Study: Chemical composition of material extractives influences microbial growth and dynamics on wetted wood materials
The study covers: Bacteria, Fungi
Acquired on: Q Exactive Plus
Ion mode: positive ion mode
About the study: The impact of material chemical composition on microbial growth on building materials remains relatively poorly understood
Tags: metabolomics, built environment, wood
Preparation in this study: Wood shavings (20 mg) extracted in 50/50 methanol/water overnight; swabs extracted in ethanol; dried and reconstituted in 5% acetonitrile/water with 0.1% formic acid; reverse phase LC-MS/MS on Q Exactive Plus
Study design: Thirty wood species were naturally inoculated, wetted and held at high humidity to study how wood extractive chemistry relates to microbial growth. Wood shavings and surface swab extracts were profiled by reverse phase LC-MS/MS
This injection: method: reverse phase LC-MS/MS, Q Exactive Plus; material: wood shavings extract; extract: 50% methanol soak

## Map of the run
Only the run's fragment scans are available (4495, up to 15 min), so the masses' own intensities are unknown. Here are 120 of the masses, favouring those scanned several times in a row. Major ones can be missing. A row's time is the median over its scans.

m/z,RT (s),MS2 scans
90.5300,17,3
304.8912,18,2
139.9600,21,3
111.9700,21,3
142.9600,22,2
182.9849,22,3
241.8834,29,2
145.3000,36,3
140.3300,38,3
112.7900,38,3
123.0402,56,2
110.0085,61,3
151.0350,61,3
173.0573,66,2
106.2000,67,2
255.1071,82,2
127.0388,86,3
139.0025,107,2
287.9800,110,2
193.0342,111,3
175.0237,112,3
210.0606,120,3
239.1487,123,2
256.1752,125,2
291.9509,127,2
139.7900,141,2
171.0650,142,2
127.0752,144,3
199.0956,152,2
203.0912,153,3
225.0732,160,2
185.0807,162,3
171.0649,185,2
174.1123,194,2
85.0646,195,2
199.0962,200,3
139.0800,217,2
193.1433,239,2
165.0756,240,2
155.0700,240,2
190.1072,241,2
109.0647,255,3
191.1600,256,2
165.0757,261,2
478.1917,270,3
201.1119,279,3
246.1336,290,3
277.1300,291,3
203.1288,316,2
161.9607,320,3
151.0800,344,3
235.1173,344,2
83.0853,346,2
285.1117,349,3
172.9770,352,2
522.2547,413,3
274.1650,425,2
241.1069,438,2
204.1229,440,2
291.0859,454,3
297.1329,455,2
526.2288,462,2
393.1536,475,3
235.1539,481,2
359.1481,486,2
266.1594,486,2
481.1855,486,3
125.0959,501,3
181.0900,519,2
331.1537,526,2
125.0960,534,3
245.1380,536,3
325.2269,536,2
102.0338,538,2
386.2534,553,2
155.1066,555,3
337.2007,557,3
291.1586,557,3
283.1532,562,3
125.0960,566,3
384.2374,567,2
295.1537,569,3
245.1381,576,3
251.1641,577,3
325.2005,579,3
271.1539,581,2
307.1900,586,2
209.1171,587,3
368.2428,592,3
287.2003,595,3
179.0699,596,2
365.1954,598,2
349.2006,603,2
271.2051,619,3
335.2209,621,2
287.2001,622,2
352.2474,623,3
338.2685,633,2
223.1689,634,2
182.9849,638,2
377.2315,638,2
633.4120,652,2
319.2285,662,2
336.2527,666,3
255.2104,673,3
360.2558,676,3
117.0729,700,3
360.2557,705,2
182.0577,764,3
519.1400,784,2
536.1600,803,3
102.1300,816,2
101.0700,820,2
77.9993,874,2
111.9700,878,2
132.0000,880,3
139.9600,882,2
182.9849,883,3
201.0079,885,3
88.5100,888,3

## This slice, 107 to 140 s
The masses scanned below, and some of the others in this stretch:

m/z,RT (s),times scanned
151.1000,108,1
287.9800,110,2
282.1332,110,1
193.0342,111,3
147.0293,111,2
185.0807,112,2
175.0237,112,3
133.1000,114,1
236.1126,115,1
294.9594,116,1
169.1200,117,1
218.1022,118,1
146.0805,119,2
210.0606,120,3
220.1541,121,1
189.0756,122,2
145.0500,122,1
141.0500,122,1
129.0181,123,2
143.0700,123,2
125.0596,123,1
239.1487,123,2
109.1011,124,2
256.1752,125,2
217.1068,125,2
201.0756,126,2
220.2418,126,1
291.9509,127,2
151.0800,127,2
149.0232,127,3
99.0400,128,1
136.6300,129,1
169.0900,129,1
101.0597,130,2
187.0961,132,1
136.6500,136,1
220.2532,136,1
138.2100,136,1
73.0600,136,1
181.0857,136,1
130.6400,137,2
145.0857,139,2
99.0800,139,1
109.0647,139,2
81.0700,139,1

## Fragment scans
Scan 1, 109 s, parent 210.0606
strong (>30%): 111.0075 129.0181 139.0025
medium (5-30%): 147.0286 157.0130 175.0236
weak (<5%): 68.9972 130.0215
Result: Neutral formula C6H8O7 ([M+NH4]+); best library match Citric acid, SMILES O=C(O)CC(O)(CC(=O)O)C(=O)O.
Fragment ions:
175.0236 C6H7O6+ (loss of H2O + NH3)
157.0130 C6H5O5+ (loss of 2 H2O + NH3)
147.0286 C5H7O5+ (loss of CH5NO2)
129.0181 C5H5O4+
111.0075 C5H3O3+
68.9972 C3HO2+

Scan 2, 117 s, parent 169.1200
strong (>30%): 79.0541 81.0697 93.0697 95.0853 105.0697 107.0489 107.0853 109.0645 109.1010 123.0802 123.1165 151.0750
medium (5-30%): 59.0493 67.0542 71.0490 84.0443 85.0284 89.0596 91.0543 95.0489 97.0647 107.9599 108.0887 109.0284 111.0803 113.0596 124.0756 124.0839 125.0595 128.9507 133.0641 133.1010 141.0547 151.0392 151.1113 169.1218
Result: By mass alone: 151.1113 C10H15O+, 124.0756 C7H10NO+, 123.1165 C9H15+, 123.0802 C8H11O+, 111.0803 C7H11O+, 109.0645 C7H9O+, 97.0647 C6H9O+, 95.0853 C7H11+, 95.0489 C6H7O+, 93.0697 C7H9+, 89.0596 C4H9O2+, 59.0493 C3H7O+.

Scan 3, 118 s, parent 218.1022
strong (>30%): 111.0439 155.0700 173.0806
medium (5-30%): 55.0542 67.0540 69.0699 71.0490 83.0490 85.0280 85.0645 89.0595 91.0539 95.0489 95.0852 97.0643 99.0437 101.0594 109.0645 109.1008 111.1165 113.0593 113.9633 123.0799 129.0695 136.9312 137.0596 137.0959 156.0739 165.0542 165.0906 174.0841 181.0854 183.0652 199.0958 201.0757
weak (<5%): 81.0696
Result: The ion is C9H16NO5+. (p = 0.99).
Fragment ions:
201.0757 C9H13O5+ (loss of NH3)
183.0652 C9H11O4+ (loss of H2O + NH3)
173.0806 C8H13O4+ (loss of CH3NO)
165.0542 C9H9O3+ (loss of 2 H2O + NH3)
155.0700 C8H11O3+ (loss of CH5NO2)
137.0596 C8H9O2+
123.0799 C8H11O+ (loss of CH5NO4)
113.0593 C6H9O2+
111.1165 C8H15+
111.0439 C6H7O2+
109.1008 C8H13+
109.0645 C7H9O+
101.0594 C5H9O2+
99.0437 C5H7O2+
97.0643 C6H9O+
95.0852 C7H11+
95.0489 C6H7O+
91.0539 C7H7+
89.0595 C4H9O2+
85.0645 C5H9O+
85.0280 C4H5O2+
83.0490 C5H7O+
71.0490 C4H7O+
69.0699 C5H9+
67.0540 C5H7+
55.0542 C4H7+

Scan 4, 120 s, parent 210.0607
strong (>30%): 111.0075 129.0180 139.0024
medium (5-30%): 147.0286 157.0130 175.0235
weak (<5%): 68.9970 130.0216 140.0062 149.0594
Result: Level 2: Citric acid | C6H8O7 | [M+NH4]+ | O=C(O)CC(O)(CC(=O)O)C(=O)O. Belongs to Organic acids and derivatives > Carboxylic acids and derivatives.
Fragment ions:
175.0235 C6H7O6+ (loss of H2O + NH3)
157.0130 C6H5O5+ (loss of 2 H2O + NH3)
147.0286 C5H7O5+ (loss of CH5NO2)
129.0180 C5H5O4+
111.0075 C5H3O3+
68.9970 C3HO2+

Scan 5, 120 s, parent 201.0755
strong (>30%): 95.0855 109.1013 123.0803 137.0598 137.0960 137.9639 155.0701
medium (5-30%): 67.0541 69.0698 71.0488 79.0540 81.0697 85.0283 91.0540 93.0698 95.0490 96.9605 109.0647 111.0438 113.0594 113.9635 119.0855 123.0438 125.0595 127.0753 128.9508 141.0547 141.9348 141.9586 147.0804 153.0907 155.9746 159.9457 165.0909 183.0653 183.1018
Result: The ion is C9H13O5+. (p = 0.98).
Fragment ions:
183.0653 C9H11O4+ (loss of H2O)
155.0701 C8H11O3+ (loss of CH2O2)
141.0547 C7H9O3+ (loss of C2H4O2)
137.0598 C8H9O2+ (loss of CH2O2 + H2O)
127.0753 C7H11O2+ (loss of C2H2O3)
125.0595 C7H9O2+ (loss of C2H4O3)
123.0803 C8H11O+ (loss of CH2O4)
123.0438 C7H7O2+ (loss of C2H6O3)
113.0594 C6H9O2+ (loss of C3H4O3)
111.0438 C6H7O2+ (loss of C3H6O3)
109.0647 C7H9O+ (loss of C2H4O4)
95.0855 C7H11+
95.0490 C6H7O+
93.0698 C7H9+
91.0540 C7H7+
85.0283 C4H5O2+
81.0697 C6H9+
79.0540 C6H7+
71.0488 C4H7O+
69.0698 C5H9+
67.0541 C5H7+

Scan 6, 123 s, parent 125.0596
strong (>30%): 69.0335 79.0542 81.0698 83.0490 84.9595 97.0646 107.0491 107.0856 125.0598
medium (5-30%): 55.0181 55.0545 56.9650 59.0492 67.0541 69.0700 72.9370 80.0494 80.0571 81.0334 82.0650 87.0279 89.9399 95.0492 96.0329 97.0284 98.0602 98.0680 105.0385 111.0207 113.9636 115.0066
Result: The ion is C7H9O2+. (p = 0.96).
Fragment ions:
125.0598 precursor
107.0491 C7H7O+ (loss of H2O)
97.0646 C6H9O+ (loss of CO)
97.0284 C5H5O2+ (loss of C2H4)
95.0492 C6H7O+ (loss of CH2O)
83.0490 C5H7O+ (loss of C2H2O)
81.0698 C6H9+ (loss of CO2)
81.0334 C5H5O+ (loss of C2H4O)
79.0542 C6H7+ (loss of CH2O2)
69.0700 C5H9+ (loss of C2O2)
69.0335 C4H5O+ (loss of C3H4O)
67.0541 C5H7+ (loss of C2H2O2)
59.0492 C3H7O+ (loss of C4H2O)
55.0545 C4H7+ (loss of C3H2O2)
55.0181 C3H3O+ (loss of C4H6O)

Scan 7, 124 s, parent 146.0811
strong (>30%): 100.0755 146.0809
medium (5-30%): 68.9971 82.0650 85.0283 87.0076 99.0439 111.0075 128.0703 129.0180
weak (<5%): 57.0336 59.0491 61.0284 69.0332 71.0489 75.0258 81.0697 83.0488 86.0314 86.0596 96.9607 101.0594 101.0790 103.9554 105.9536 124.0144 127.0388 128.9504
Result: C6H12NO3+; most likely C6H11NO3 as [M+H]+. No structure assigned. (p = 0.96). Class: Carboxylic acids and derivatives.
Fragment ions:
146.0809 precursor
128.0703 C6H10NO2+ (loss of H2O)
100.0755 C5H10NO+ (loss of CH2O2)
99.0439 C5H7O2+ (loss of CH5NO)
87.0076 C3H3O3+ (loss of C3H9N)
85.0283 C4H5O2+ (loss of C2H7NO)
82.0650 C5H8N+ (loss of CH2O2 + H2O)
68.9971 C3HO2+

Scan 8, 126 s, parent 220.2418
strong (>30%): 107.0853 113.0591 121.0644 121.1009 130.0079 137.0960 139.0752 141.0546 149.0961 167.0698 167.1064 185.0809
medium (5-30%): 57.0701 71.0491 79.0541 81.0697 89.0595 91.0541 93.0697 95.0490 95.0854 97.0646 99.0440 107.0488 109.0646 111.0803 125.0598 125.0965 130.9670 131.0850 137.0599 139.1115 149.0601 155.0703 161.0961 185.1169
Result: No annotation.

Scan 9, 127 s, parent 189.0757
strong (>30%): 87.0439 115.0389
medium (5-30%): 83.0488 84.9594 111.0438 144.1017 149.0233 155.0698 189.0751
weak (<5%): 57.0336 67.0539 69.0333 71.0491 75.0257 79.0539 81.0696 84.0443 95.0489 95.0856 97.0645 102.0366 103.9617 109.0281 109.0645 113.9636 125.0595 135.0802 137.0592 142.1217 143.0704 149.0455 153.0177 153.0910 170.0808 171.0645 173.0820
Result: Tentative composition C8H13O5+. (p = 0.65).
Fragment ions:
189.0751 precursor
125.0595 C7H9O2+ (loss of CH2O2 + H2O)
115.0389 C5H7O3+ (loss of C3H6O2)
111.0438 C6H7O2+ (loss of C2H6O3)
87.0439 C4H7O2+
83.0488 C5H7O+
57.0336 C3H5O+

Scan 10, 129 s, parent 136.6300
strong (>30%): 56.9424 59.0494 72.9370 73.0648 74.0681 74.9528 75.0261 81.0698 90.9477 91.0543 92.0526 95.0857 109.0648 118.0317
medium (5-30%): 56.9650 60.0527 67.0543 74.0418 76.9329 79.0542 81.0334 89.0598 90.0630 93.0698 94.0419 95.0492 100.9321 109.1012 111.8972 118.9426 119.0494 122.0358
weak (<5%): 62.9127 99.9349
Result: Not annotated.

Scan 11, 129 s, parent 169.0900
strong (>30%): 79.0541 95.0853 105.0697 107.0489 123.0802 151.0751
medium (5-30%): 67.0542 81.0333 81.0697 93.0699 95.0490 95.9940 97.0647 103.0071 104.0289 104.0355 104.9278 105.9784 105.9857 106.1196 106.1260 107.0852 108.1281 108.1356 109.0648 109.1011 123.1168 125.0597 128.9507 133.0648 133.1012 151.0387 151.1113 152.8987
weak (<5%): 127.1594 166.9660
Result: By mass alone: 123.1168 C9H15+, 109.1011 C8H13+, 107.0852 C8H11+, 95.0853 C7H11+, 93.0699 C7H9+.

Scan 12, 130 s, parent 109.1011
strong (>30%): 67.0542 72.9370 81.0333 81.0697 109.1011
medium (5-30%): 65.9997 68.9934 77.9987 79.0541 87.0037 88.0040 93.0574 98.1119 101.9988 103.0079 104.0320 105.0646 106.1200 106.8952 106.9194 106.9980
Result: Tentative composition C8H13+. Possibly formed in the source.

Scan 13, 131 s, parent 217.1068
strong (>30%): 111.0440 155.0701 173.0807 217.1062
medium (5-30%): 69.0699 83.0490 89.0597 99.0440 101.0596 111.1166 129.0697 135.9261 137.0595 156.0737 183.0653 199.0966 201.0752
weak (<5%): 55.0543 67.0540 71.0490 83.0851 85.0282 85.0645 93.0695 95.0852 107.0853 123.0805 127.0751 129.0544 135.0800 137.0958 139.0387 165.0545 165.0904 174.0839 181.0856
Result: The ion is C10H17O5+. (p = 0.93).
Fragment ions:
217.1062 precursor
201.0752 C9H13O5+ (loss of CH4)
199.0966 C10H15O4+ (loss of H2O)
183.0653 C9H11O4+
181.0856 C10H13O3+ (loss of 2 H2O)
173.0807 C8H13O4+ (loss of C2H4O)
155.0701 C8H11O3+ (loss of C2H6O2)
137.0595 C8H9O2+
111.1166 C8H15+
111.0440 C6H7O2+
101.0596 C5H9O2+
99.0440 C5H7O2+
89.0597 C4H9O2+
83.0490 C5H7O+
69.0699 C5H9+

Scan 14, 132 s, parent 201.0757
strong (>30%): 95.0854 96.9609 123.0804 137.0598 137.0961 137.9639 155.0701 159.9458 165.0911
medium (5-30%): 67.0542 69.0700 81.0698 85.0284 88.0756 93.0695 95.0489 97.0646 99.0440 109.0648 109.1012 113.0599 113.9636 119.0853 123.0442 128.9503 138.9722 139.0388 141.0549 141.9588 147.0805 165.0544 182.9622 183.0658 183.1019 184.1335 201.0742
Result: The ion is C9H13O5+. (p = 0.98).
Fragment ions:
201.0742 precursor
183.0658 C9H11O4+ (loss of H2O)
165.0544 C9H9O3+ (loss of 2 H2O)
155.0701 C8H11O3+ (loss of CH2O2)
141.0549 C7H9O3+ (loss of C2H4O2)
139.0388 C7H7O3+ (loss of C2H6O2)
137.0598 C8H9O2+ (loss of CH2O2 + H2O)
123.0804 C8H11O+ (loss of CH2O4)
123.0442 C7H7O2+ (loss of C2H6O3)
113.0599 C6H9O2+ (loss of C3H4O3)
109.0648 C7H9O+ (loss of C2H4O4)
99.0440 C5H7O2+
97.0646 C6H9O+
95.0854 C7H11+
95.0489 C6H7O+
93.0695 C7H9+
85.0284 C4H5O2+
81.0698 C6H9+
69.0700 C5H9+
67.0542 C5H7+

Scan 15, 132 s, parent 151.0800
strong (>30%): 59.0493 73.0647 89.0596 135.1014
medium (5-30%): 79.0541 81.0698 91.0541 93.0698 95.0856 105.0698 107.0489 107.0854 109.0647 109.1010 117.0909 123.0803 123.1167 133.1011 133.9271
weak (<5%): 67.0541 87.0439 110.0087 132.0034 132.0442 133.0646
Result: By mass alone: 117.0909 C6H13O2+, 89.0596 C4H9O2+, 73.0647 C4H9O+, 59.0493 C3H7O+. Possible markers: 89.0596 (polyethylene glycol unit).

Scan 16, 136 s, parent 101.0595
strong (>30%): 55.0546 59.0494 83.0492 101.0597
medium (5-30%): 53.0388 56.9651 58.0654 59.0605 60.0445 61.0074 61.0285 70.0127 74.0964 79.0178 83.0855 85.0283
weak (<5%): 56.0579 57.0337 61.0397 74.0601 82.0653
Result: C5H9O2+; most likely C5H8O2 as [M+H]+. No structure assigned. (p = 0.96).
Fragment ions:
101.0597 precursor
85.0283 C4H5O2+ (loss of CH4)
83.0492 C5H7O+ (loss of H2O)
61.0285 C2H5O2+ (loss of C3H4)
59.0494 C3H7O+ (loss of C2H2O)
55.0546 C4H7+ (loss of CH2O2)
53.0388 C4H5+ (loss of CH4O2)
Possible structures for C5H8O2 [M+H]+ (probability):
35% Acetylacetone, CC(=O)CC(C)=O
10% 4-Oxopentanal, CC(=O)CCC=O
9% Glutaraldehyde, O=CCCCC=O
46% something else

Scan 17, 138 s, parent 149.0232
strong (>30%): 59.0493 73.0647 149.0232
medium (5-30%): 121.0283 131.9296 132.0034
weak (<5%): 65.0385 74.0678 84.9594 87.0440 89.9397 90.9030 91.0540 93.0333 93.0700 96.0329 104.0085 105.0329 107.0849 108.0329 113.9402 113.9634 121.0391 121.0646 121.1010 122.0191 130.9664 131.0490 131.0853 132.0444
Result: Tentative composition C8H5O3+. This spectrum alone may not be enough to confirm it.

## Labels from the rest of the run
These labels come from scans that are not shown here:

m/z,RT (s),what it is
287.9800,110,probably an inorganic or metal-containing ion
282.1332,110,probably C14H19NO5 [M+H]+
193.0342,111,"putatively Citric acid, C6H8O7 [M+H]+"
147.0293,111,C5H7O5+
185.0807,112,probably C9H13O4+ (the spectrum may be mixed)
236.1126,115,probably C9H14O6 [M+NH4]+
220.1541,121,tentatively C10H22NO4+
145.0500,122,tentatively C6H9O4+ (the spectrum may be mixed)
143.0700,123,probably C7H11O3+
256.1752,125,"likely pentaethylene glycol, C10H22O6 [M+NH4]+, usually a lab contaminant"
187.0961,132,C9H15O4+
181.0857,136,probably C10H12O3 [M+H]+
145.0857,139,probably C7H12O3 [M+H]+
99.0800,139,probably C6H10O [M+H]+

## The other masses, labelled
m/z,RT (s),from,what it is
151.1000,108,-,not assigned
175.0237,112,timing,probably [M+H-H2O]+ of the molecule that gives 193.0342 (putatively Citric acid)
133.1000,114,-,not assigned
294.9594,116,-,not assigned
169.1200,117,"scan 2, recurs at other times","not assigned (perhaps background, or a peak's tail)"
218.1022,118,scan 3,C9H16NO5+
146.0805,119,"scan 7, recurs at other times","probably C6H11NO3 [M+H]+ (perhaps background, or a peak's tail)"
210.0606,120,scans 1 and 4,"putatively Citric acid, C6H8O7 [M+NH4]+"
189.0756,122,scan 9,tentatively C8H13O5+
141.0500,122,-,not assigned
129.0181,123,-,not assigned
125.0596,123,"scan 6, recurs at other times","C7H9O2+ (perhaps background, or a peak's tail)"
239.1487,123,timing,"probably [M+H]+ of the molecule that gives 256.1752 (likely pentaethylene glycol), usually a lab contaminant"
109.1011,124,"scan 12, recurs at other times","tentatively C8H13+ (perhaps background, or a peak's tail)"
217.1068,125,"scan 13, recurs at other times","C10H17O5+ (perhaps background, or a peak's tail)"
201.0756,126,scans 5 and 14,C9H13O5+
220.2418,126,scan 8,not assigned
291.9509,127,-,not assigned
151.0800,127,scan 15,not assigned
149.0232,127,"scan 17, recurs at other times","tentatively C8H5O3+ (perhaps background, or a peak's tail)"
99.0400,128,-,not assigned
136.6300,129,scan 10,not assigned
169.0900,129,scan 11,not assigned
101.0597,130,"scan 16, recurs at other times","probably C5H8O2 [M+H]+ (perhaps background, or a peak's tail)"
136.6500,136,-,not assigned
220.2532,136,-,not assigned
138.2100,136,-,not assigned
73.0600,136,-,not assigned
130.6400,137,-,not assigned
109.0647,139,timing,probably [M+H-2H2O]+ of the molecule that gives 145.0857 (C7H12O3)
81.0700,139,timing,probably [M+H-H2O]+ of the molecule that gives 99.0800 (C6H10O)

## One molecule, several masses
- At 111 s, 2 masses probably come from one molecule, putatively Citric acid (C6H8O7): 193.0342 [M+H]+ and 175.0237 [M+H-H2O]+.
- At 125 s, 2 masses probably come from one molecule, likely pentaethylene glycol (C10H22O6), usually a lab contaminant: 256.1752 [M+NH4]+ and 239.1487 [M+H]+.
- At 139 s, 2 masses probably come from one molecule, C7H12O3: 145.0857 [M+H]+ and 109.0647 [M+H-2H2O]+.
- At 139 s, 2 masses probably come from one molecule, C6H10O: 99.0800 [M+H]+ and 81.0700 [M+H-H2O]+.